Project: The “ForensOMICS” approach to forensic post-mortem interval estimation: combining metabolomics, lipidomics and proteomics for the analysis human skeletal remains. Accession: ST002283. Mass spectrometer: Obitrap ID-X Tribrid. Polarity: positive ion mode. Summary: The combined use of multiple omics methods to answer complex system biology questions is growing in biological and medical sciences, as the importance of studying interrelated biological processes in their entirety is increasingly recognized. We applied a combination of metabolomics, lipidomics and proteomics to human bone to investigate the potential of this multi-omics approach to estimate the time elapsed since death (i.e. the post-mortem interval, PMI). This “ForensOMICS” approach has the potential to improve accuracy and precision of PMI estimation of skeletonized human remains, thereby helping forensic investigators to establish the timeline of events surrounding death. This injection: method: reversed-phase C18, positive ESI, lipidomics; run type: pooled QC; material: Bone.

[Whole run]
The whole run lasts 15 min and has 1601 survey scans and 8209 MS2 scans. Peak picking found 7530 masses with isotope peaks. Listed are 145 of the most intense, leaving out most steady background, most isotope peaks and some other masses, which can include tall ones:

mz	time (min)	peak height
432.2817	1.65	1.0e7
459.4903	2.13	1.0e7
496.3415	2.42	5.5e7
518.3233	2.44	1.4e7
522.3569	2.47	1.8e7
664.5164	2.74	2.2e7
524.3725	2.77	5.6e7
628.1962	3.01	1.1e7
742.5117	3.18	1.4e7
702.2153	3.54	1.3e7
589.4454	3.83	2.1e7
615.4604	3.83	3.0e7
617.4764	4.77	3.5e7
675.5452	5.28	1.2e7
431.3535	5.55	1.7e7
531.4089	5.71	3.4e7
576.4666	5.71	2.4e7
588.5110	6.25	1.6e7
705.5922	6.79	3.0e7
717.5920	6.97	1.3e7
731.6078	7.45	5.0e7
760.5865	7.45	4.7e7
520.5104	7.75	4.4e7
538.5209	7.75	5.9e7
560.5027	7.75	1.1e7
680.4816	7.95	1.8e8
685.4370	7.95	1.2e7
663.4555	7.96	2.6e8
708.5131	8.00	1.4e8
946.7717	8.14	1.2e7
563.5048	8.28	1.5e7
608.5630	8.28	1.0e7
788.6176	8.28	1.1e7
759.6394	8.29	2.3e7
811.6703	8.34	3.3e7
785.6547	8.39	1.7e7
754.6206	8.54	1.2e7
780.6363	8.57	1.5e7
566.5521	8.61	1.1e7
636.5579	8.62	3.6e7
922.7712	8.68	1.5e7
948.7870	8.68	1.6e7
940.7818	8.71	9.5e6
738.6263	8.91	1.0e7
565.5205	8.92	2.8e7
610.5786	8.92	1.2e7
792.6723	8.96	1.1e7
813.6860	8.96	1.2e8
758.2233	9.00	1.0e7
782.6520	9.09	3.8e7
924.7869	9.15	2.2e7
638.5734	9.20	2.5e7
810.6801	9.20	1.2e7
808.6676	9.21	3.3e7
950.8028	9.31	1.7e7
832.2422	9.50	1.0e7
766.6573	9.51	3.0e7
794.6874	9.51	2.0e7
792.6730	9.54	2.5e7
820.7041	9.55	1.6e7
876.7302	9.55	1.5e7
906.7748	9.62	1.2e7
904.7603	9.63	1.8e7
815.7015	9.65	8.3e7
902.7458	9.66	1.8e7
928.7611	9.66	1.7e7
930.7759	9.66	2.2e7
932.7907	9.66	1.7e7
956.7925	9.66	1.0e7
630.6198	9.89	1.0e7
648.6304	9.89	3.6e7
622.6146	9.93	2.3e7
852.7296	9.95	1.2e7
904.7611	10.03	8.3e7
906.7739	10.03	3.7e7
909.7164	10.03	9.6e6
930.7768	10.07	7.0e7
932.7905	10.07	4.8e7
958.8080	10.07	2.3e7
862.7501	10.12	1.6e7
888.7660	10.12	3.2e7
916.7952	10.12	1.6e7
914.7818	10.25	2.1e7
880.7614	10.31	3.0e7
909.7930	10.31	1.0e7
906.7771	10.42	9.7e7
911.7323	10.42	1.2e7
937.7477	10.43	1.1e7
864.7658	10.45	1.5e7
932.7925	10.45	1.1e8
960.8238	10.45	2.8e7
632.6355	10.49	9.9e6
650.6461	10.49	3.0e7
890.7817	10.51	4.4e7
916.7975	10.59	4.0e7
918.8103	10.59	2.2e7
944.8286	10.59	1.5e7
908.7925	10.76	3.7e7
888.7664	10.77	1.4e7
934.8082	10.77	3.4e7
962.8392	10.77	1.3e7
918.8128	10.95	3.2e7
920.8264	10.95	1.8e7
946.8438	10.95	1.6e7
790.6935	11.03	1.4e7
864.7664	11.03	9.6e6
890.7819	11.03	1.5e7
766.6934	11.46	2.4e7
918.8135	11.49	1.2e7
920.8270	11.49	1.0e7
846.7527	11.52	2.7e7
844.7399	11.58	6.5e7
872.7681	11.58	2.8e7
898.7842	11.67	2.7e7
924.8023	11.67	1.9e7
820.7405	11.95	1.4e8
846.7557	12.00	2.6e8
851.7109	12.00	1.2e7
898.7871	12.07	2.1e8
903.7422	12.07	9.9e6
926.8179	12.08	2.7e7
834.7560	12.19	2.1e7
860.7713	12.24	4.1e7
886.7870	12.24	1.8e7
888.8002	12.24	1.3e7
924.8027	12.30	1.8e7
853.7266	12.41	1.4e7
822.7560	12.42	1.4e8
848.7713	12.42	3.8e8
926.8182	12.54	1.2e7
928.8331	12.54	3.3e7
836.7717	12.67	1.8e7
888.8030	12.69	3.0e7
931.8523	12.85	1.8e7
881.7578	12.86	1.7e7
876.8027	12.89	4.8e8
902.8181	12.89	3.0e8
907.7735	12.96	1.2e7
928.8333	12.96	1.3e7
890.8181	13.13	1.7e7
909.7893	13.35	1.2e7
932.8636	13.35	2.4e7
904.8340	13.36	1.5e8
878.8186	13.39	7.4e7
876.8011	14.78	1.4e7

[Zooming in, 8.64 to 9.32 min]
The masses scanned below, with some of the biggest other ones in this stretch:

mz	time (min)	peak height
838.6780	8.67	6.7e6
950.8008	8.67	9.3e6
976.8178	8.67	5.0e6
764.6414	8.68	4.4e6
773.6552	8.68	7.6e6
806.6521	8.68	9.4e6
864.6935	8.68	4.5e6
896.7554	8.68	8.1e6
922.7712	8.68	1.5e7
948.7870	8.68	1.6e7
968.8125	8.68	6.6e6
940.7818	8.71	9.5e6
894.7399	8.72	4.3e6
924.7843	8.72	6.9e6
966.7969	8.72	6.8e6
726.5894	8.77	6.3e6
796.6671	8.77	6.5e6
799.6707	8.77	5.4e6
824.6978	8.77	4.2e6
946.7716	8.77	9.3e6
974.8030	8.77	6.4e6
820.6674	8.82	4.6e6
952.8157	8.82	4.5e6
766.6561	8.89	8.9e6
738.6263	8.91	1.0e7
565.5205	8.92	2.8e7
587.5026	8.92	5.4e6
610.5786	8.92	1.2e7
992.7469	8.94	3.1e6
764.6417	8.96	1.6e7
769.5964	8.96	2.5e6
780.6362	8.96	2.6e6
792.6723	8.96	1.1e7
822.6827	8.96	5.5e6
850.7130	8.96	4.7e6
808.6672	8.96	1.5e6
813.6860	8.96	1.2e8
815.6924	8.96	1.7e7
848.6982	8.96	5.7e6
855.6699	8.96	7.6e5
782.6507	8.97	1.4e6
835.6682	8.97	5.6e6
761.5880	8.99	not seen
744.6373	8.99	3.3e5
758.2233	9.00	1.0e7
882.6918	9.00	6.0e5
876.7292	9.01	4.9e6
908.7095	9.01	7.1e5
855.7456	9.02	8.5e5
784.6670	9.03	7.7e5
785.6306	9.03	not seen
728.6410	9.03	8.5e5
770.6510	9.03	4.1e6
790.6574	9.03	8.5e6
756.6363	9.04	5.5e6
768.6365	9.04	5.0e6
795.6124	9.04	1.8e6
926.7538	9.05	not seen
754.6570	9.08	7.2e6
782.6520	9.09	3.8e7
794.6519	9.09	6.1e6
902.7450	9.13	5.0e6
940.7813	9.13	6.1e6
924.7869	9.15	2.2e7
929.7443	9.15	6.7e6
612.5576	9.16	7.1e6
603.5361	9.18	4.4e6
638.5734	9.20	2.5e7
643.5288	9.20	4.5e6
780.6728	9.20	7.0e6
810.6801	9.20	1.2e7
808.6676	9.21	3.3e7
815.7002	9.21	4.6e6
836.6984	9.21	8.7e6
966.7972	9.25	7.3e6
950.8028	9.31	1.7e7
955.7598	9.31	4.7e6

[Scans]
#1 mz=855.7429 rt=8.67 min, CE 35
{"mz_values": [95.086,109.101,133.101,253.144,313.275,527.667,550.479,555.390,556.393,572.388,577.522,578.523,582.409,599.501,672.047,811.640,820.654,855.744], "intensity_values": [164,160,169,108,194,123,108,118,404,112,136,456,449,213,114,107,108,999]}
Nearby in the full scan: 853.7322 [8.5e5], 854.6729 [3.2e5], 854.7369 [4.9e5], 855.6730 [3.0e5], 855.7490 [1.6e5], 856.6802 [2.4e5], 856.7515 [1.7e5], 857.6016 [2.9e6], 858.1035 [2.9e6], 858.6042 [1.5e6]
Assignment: Small ions: 109.101 C8H13+, 95.086 C7H11+. No formula scored well. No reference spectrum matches. The spectrum may be mixed.

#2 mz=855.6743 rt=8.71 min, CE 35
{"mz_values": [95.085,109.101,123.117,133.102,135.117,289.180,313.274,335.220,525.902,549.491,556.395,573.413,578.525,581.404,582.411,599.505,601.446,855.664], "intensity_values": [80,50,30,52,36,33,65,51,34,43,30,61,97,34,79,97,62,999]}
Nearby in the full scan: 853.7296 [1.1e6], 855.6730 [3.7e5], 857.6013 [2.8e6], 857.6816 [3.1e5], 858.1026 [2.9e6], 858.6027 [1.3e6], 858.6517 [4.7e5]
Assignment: Small ions: 135.117 C10H15+, 123.117 C9H15+, 109.101 C8H13+, 95.085 C7H11+. No formula scored well. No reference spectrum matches.

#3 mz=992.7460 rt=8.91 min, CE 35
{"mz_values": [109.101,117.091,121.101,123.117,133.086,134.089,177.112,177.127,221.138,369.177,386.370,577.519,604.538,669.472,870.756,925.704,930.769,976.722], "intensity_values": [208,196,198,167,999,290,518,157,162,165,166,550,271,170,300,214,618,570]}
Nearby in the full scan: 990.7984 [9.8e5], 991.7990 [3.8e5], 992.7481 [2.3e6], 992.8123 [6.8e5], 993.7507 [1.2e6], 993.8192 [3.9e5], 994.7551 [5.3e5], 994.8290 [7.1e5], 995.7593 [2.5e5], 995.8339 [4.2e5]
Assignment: Small ions: 123.117 C9H15+, 121.101 C9H13+, 117.091 C6H13O2+, 109.101 C8H13+. No formula scored well. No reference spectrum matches.

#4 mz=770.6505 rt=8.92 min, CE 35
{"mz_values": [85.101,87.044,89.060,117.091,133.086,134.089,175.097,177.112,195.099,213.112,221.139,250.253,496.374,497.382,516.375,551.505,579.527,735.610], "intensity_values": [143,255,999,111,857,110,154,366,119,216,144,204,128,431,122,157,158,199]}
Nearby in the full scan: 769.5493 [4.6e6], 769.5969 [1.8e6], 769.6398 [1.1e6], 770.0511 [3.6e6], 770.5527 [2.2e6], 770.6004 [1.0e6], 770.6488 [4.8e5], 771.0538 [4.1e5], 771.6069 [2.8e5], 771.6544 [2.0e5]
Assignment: Best ion formula, uncertain: C45H88NO8+. A better scan would help confirm this. Confidence 0.73. The spectrum may be mixed.
Assigned peaks:
- 551.505 C35H67O4+
- 497.382 C29H53O6+
- 250.253 C17H32N+
- 213.112 C11H17O4+
- 175.097 C8H15O4+
- 117.091 C6H13O2+
- 87.044 C4H7O2+
- 85.101 C6H13+

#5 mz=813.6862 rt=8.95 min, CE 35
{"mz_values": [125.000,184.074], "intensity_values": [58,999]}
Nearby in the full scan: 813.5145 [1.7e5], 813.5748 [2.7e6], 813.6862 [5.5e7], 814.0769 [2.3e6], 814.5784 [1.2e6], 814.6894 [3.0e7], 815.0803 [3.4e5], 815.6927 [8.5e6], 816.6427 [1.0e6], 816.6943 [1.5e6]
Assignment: [M+H]+ of SM 42:2;O2, C47H93N2O6P. Confidence 0.93.
Assigned peaks:
- 184.074 C5H15NO4P+
- 125.000 C2H6O4P+

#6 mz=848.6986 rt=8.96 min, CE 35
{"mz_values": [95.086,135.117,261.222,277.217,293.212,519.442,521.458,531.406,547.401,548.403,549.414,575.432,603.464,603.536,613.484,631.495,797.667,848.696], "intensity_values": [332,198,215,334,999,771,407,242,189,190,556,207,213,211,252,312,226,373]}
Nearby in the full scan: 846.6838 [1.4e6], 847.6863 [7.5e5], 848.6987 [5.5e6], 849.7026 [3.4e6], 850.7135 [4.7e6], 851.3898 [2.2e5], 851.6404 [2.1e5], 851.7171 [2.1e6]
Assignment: Small ions: 135.117 C10H15+, 95.086 C7H11+. No formula scored well. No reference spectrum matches. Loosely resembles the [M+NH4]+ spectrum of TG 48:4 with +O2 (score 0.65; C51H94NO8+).

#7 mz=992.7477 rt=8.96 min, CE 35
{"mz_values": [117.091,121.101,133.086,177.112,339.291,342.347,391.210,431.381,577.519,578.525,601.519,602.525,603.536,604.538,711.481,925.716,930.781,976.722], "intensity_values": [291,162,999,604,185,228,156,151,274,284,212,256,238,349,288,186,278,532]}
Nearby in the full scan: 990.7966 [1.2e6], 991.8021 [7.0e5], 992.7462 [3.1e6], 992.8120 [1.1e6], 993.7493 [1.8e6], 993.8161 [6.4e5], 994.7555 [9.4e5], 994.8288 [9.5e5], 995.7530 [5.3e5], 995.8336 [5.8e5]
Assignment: Small ions: 121.101 C9H13+, 117.091 C6H13O2+. No formula scored well. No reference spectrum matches.

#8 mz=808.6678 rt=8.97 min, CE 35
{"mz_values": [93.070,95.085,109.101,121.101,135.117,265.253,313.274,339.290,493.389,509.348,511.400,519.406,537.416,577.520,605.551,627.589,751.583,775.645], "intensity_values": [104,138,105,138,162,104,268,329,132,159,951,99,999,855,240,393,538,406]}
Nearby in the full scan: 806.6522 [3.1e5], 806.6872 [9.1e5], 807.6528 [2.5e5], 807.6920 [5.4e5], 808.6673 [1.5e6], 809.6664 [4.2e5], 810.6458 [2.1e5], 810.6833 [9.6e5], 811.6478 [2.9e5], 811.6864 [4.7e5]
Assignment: Best ion formula, uncertain: C48H90NO8+.
Assigned peaks:
- 605.551 C39H73O4+
- 577.520 C37H69O4+
- 537.416 C32H57O6+
- 519.406 C32H55O5+
- 511.400 C30H55O6+
- 509.348 C29H49O7+
- 493.389 C30H53O5+
- 339.290 C21H39O3+
- 313.274 C19H37O3+
- 265.253 C18H33O+
- 135.117 C10H15+
- 121.101 C9H13+
- 109.101 C8H13+
- 95.085 C7H11+
- 93.070 C7H9+

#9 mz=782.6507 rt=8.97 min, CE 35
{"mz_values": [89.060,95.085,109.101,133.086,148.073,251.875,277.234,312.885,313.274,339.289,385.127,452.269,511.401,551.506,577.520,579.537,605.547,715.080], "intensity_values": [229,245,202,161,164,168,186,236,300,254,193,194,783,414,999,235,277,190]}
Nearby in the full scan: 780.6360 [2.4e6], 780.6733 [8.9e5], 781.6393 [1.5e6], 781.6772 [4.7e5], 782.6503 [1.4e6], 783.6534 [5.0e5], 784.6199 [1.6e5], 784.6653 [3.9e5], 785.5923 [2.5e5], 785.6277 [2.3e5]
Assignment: Best ion formula, uncertain: C46H88NO8+.
Assigned peaks:
- 579.537 C37H71O4+
- 577.520 C37H69O4+
- 511.401 C30H55O6+
- 339.289 C21H39O3+
- 313.274 C19H37O3+
- 109.101 C8H13+
- 95.085 C7H11+

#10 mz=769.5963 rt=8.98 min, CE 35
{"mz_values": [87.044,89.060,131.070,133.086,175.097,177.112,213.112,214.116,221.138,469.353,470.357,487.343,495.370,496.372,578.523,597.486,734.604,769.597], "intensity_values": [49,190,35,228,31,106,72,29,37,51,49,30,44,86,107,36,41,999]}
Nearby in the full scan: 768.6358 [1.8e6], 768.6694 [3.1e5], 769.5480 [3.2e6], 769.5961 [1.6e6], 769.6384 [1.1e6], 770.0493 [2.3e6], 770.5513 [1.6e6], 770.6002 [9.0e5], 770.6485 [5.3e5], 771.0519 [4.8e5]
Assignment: Best ion formula, uncertain: C46H82NaO7+. The spectrum may be mixed.
Assigned peaks:
- 769.597 precursor
- 495.370 C29H51O6+
- 487.343 C30H47O5+
- 469.353 C27H49O6+
- 213.112 C11H17O4+
- 175.097 C8H15O4+
- 131.070 C6H11O3+
- 87.044 C4H7O2+

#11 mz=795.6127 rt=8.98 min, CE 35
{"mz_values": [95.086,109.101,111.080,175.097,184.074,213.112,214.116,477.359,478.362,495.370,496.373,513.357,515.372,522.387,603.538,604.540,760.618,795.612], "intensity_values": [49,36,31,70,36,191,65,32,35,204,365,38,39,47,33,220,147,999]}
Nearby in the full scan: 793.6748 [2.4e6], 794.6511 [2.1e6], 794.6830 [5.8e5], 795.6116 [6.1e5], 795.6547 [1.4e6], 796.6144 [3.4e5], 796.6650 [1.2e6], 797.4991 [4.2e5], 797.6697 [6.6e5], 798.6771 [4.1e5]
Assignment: Best ion formula, uncertain: C48H84NaO7+. The spectrum may be mixed.
Assigned peaks:
- 795.612 precursor
- 495.370 C29H51O6+
- 477.359 C29H49O5+
- 213.112 C11H17O4+
- 175.097 C8H15O4+
- 111.080 C7H11O+
- 109.101 C8H13+
- 95.086 C7H11+

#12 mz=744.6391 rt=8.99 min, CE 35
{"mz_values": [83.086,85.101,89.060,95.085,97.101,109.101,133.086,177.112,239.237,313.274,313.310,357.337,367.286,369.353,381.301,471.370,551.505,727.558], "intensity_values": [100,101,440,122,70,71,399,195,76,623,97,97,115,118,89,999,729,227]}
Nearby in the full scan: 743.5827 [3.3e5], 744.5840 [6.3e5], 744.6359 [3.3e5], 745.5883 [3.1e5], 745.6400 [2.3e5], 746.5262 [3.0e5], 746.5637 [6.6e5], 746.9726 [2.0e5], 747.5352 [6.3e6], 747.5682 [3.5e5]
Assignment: Tentatively CCCCCCCCCCCCCCCC(=O)OC(CO)COCC(COC(=O)CCCC)OC(=O)CCCCCCCCCCCCCCC or a related isomer (C43H82O8, [M+NH4]+). Confidence 0.51. Likely class: Glycerolipids. A better scan would help confirm this. The spectrum may be mixed.
Assigned peaks:
- 551.505 C35H67O4+
- 471.370 C27H51O6+
- 381.301 C23H41O4+
- 369.353 C27H45+
- 367.286 C22H39O4+
- 357.337 C22H45O3+
- 313.310 C20H41O2+
- 313.274 C19H37O3+
- 239.237 C16H31O+
- 109.101 C8H13+
- 97.101 C7H13+
- 95.085 C7H11+
- 85.101 C6H13+
- 83.086 C6H11+

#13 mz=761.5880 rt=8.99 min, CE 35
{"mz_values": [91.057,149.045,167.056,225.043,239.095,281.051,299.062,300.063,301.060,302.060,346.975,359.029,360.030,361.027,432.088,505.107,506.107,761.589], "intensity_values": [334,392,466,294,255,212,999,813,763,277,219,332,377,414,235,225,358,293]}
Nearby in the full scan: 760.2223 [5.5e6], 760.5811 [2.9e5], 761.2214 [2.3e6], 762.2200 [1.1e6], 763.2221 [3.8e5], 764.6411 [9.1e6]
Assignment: No formula scored well. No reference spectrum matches.

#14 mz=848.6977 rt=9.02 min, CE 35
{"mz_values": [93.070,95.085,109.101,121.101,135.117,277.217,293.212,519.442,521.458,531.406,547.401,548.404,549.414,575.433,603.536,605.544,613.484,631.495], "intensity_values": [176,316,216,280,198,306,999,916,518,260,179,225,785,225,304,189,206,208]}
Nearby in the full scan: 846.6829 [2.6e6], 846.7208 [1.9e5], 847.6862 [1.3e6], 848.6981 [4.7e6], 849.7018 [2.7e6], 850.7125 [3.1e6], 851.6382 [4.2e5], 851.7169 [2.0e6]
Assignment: Small ions: 135.117 C10H15+, 121.101 C9H13+, 109.101 C8H13+, 95.085 C7H11+, 93.070 C7H9+. No formula scored well. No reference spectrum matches. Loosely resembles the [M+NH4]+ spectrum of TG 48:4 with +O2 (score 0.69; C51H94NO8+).

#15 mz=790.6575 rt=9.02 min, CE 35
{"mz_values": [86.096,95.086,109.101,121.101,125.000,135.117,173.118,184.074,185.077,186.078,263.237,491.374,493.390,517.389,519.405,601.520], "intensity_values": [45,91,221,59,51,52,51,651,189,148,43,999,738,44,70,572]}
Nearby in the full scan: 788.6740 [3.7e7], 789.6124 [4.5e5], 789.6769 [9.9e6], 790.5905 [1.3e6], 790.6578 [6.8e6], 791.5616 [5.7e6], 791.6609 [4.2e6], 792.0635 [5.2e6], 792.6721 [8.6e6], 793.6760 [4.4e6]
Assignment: Small ions: 173.118 C9H17O3+, 135.117 C10H15+, 121.101 C9H13+, 109.101 C8H13+, 95.086 C7H11+. No formula scored well. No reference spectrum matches.

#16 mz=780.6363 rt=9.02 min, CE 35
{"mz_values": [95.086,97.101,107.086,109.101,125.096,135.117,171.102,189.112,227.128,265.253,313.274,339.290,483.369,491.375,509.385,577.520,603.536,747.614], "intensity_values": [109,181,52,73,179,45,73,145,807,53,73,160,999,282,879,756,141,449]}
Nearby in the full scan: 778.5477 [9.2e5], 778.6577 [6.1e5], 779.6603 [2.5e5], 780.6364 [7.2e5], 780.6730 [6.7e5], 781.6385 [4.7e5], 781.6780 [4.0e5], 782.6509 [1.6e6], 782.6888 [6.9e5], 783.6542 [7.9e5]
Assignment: Ion C46H86NO8+, likely [M+NH4]+ of C46H82O8; structure open. Confidence 0.80.
Assigned peaks:
- 603.536 C39H71O4+
- 577.520 C37H69O4+
- 509.385 C30H53O6+
- 491.375 C30H51O5+
- 483.369 C28H51O6+
- 339.290 C21H39O3+
- 313.274 C19H37O3+
- 265.253 C18H33O+
- 227.128 C12H19O4+
- 189.112 C9H17O4+
- 171.102 C9H15O3+
- 135.117 C10H15+
- 125.096 C8H13O+
- 109.101 C8H13+
- 107.086 C8H11+
- 97.101 C7H13+
- 95.086 C7H11+

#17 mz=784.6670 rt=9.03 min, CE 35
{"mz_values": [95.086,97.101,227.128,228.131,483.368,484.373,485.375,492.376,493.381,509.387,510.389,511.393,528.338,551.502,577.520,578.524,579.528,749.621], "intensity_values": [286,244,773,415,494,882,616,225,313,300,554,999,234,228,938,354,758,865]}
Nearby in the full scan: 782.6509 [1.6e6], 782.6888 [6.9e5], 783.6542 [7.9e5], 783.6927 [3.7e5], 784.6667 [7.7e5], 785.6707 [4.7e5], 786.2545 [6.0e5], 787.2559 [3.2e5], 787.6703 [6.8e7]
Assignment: The ion is C46H90NO8+. A better scan would help confirm this.

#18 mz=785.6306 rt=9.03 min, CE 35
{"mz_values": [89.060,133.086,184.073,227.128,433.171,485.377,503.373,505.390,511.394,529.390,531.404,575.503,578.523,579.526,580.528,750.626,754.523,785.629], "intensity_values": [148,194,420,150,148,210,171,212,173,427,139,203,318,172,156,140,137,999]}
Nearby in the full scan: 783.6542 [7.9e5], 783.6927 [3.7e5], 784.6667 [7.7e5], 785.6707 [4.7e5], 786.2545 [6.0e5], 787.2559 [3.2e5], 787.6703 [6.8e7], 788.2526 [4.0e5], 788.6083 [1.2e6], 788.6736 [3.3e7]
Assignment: Small ions: 89.060 C4H9O2+. Commonly read as 89.060 (polyethylene glycol unit), though other structures fit. No formula scored well. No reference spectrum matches.

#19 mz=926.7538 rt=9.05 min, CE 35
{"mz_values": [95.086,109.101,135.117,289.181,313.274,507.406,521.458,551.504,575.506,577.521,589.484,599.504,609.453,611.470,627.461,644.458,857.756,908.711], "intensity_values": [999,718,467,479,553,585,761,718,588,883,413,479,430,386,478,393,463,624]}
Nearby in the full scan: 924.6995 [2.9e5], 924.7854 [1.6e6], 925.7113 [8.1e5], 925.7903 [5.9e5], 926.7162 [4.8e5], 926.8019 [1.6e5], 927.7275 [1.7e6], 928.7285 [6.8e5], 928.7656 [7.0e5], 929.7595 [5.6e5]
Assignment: Small ions: 135.117 C10H15+, 109.101 C8H13+, 95.086 C7H11+. No formula scored well. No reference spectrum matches.

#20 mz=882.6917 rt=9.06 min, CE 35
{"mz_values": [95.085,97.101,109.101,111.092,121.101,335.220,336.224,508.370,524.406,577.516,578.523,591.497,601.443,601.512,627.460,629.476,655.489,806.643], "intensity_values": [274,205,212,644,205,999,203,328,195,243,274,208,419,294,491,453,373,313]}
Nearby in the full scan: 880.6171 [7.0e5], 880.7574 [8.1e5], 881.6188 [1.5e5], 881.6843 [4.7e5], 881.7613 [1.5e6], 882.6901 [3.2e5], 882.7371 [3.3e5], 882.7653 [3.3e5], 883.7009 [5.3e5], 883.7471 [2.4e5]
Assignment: Small ions: 121.101 C9H13+, 111.092 C6H11N2+, 109.101 C8H13+, 97.101 C7H13+, 95.085 C7H11+. No formula scored well. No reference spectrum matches. The spectrum may be mixed.

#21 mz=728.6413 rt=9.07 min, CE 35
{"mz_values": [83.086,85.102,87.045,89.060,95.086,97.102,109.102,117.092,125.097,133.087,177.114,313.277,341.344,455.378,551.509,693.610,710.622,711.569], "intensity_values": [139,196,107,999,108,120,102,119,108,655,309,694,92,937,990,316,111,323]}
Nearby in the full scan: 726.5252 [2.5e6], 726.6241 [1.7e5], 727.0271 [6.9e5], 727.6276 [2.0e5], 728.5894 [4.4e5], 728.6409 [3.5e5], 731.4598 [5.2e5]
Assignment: The ion is C43H86NO7+. The spectrum may be mixed.

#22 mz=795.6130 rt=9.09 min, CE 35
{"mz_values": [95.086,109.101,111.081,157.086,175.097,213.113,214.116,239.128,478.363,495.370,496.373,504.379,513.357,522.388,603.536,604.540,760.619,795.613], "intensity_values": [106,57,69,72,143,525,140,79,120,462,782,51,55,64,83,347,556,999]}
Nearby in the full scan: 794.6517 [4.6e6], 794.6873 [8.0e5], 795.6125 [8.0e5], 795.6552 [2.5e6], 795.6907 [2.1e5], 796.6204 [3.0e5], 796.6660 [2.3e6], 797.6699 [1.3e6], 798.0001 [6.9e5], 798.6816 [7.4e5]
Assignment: Best ion formula, uncertain: C48H84NaO7+. The spectrum may be mixed.
Assigned peaks:
- 795.613 precursor
- 603.536 C39H71O4+
- 495.370 C29H51O6+
- 239.128 C13H19O4+
- 213.113 C11H17O4+
- 175.097 C8H15O4+
- 157.086 C8H13O3+
- 111.081 C7H11O+
- 109.101 C8H13+
- 95.086 C7H11+

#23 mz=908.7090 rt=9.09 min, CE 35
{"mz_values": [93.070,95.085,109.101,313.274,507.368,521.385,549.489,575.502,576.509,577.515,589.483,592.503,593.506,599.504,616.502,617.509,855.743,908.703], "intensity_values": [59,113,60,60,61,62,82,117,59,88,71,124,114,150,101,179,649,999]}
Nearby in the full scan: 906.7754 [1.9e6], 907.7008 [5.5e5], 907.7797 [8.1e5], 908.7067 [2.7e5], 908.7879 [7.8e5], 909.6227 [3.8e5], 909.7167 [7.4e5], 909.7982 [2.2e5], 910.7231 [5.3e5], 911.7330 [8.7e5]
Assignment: Small ions: 109.101 C8H13+, 95.085 C7H11+, 93.070 C7H9+. No formula scored well. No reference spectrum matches. The spectrum may be mixed.

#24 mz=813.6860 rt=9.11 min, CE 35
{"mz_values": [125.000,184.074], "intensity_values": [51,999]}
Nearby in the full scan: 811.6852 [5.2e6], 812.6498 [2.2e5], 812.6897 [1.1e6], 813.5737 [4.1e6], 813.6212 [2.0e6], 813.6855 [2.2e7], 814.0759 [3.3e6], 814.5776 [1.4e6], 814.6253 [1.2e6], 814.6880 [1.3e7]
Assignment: Probably SM 42:2;O2, C47H93N2O6P, as [M+H]+. Confidence 0.89.
Assigned peaks:
- 184.074 C5H15NO4P+
- 125.000 C2H6O4P+

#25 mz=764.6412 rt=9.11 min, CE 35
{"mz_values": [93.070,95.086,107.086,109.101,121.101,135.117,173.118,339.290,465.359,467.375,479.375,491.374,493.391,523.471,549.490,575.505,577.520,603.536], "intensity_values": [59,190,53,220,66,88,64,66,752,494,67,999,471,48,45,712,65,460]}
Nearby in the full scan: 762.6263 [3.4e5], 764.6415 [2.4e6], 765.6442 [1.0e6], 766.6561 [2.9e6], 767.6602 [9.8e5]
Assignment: Ion C46H86NO7+, likely [M+NH4]+ of C46H82O7; structure open. Confidence 0.93. Likely class: Glycerolipids.
Assigned peaks:
- 603.536 C39H71O4+
- 577.520 C37H69O4+
- 575.505 C37H67O4+
- 549.490 C35H65O4+
- 523.471 C33H63O4+
- 493.391 C30H53O5+
- 491.374 C30H51O5+
- 479.375 C29H51O5+
- 467.375 C28H51O5+
- 465.359 C28H49O5+
- 339.290 C21H39O3+
- 173.118 C9H17O3+
- 135.117 C10H15+
- 121.101 C9H13+
- 109.101 C8H13+
- 107.086 C8H11+
- 95.086 C7H11+
- 93.070 C7H9+

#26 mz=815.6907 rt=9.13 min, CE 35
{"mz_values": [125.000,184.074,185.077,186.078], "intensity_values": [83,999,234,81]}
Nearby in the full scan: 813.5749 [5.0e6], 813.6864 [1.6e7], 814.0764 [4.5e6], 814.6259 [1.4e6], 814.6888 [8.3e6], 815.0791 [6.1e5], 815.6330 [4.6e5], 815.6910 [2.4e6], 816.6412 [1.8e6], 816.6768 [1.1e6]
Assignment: Probably SM 42:2;O2, C47H93N2O6P, as [M+H]+. What was isolated is the M+2 isotope of that ion. Confidence 0.85.

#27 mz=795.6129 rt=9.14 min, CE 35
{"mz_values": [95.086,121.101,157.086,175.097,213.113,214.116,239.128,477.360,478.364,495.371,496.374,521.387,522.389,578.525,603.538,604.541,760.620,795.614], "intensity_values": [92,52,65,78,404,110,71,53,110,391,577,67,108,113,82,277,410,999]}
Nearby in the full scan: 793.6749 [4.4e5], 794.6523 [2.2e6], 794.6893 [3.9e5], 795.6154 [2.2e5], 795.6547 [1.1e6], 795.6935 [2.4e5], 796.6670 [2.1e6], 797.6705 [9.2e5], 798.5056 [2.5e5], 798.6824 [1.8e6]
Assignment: Best ion formula, uncertain: C48H84NaO7+. The spectrum may be mixed.
Assigned peaks:
- 795.614 precursor
- 603.538 C39H71O4+
- 239.128 C13H19O4+
- 213.113 C11H17O4+
- 175.097 C8H15O4+
- 157.086 C8H13O3+
- 121.101 C9H13+
- 95.086 C7H11+

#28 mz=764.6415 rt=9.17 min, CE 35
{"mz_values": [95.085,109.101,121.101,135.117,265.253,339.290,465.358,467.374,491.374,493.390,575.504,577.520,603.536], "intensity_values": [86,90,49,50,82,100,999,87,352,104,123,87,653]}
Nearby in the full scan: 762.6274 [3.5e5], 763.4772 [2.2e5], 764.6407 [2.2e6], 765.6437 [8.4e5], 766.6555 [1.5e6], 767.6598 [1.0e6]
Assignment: Best ion formula, uncertain: C46H86NO7+.
Assigned peaks:
- 603.536 C39H71O4+
- 577.520 C37H69O4+
- 575.504 C37H67O4+
- 493.390 C30H53O5+
- 491.374 C30H51O5+
- 467.374 C28H51O5+
- 465.358 C28H49O5+
- 339.290 C21H39O3+
- 265.253 C18H33O+
- 135.117 C10H15+
- 121.101 C9H13+
- 109.101 C8H13+
- 95.085 C7H11+

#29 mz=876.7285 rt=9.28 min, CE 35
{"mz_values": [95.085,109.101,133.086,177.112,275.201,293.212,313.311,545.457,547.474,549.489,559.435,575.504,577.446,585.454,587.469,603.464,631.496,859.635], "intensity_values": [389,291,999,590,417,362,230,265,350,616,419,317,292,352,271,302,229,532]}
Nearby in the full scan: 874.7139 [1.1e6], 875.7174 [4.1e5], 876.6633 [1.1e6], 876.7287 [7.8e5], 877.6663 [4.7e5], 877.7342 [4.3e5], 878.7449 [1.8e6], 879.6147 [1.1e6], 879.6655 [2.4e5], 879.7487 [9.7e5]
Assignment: Best ion formula, uncertain: C53H98NO8+. The spectrum may be mixed.
Assigned peaks:
- 631.496 C39H67O6+
- 603.464 C37H63O6+
- 587.469 C37H63O5+
- 577.446 C35H61O6+
- 575.504 C37H67O4+
- 559.435 C35H59O5+
- 549.489 C35H65O4+
- 547.474 C35H63O4+
- 545.457 C35H61O4+
- 313.311 C20H41O2+
- 293.212 C18H29O3+
- 275.201 C18H27O2+
- 109.101 C8H13+
- 95.085 C7H11+

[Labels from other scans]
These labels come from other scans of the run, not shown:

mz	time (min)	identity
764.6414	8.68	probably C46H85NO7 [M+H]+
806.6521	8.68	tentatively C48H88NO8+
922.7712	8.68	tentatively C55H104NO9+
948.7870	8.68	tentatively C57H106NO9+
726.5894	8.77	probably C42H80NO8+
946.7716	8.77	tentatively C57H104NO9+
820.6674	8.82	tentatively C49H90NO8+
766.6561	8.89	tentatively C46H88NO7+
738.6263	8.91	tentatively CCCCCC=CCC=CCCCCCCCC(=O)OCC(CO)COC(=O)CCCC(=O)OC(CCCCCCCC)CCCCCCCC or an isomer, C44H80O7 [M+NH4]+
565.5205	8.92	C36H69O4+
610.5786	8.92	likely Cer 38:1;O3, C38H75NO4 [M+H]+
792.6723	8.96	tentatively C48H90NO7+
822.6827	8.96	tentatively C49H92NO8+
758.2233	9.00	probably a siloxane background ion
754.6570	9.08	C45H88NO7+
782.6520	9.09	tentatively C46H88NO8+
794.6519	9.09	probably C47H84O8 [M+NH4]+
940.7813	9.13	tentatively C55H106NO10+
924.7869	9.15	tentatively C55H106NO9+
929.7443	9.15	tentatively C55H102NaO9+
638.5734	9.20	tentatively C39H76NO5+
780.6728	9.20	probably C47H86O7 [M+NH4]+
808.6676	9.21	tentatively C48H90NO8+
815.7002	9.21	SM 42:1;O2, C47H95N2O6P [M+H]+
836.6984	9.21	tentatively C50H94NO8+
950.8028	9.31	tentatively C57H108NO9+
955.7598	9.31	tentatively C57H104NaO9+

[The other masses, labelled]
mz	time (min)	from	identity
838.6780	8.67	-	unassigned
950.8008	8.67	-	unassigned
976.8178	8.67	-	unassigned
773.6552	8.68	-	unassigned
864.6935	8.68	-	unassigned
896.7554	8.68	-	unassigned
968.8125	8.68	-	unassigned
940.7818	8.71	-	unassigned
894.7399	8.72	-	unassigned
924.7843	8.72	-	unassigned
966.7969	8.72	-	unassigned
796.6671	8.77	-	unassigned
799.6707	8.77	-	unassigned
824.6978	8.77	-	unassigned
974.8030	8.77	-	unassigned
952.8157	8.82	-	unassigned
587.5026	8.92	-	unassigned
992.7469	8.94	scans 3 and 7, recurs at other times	unassigned (perhaps background, or a peak's tail)
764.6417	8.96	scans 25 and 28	probably C46H82O7 [M+NH4]+
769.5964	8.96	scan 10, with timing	probably [M+Na]+ of the molecule that gives 764.6417 (C46H82O7)
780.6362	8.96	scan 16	probably C46H82O8 [M+NH4]+
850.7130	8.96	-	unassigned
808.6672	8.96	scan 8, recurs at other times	tentatively C48H90NO8+ (perhaps background, or a peak's tail)
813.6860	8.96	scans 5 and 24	SM 42:2;O2, C47H93N2O6P [M+H]+
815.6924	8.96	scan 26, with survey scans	probably an isotope peak of 813.6860
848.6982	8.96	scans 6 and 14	unassigned
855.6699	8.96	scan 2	unassigned
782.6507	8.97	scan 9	tentatively C46H88NO8+
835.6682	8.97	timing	probably [M+Na]+ of the molecule that gives 813.6860 (SM 42:2;O2)
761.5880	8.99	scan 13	unassigned
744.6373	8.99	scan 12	tentatively CCCCCCCCCCCCCCCC(=O)OC(CO)COCC(COC(=O)CCCC)OC(=O)CCCCCCCCCCCCCCC or an isomer, C43H82O8 [M+NH4]+ (the spectrum may be mixed)
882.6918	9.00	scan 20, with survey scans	probably an isotope peak of 881.6859
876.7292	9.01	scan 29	tentatively C53H98NO8+ (the spectrum may be mixed)
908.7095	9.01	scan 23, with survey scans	probably an isotope peak of 907.7015
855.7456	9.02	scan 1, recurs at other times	unassigned (perhaps background, or a peak's tail)
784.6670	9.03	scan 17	probably C46H90NO8+
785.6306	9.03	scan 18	unassigned
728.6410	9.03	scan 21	probably C43H86NO7+ (the spectrum may be mixed)
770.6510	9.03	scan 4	tentatively C45H88NO8+ (the spectrum may be mixed)
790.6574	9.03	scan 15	unassigned
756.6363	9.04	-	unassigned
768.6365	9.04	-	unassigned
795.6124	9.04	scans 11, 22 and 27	tentatively C48H84NaO7+ (the spectrum may be mixed)
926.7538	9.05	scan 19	unassigned
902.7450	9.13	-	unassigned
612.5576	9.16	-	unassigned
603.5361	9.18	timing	probably [M+H-H2O]+ of the molecule that gives 638.5734 (tentatively C39H72O5)
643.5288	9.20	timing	probably [M+Na]+ of the molecule that gives 638.5734 (tentatively C39H72O5)
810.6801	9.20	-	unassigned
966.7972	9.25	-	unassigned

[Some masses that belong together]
- At 8.96 min, 2 masses probably come from one molecule, C46H82O7: 764.6417 [M+NH4]+ and 769.5964 [M+Na]+.
- At 8.96 min, 2 masses probably come from one molecule, SM 42:2;O2 (C47H93N2O6P): 813.6860 [M+H]+ and 835.6682 [M+Na]+.
- At 9.20 min, 3 masses probably come from one molecule, C39H72O5: 638.5734 [M+NH4]+, 643.5288 [M+Na]+ and 603.5361 [M+H-H2O]+.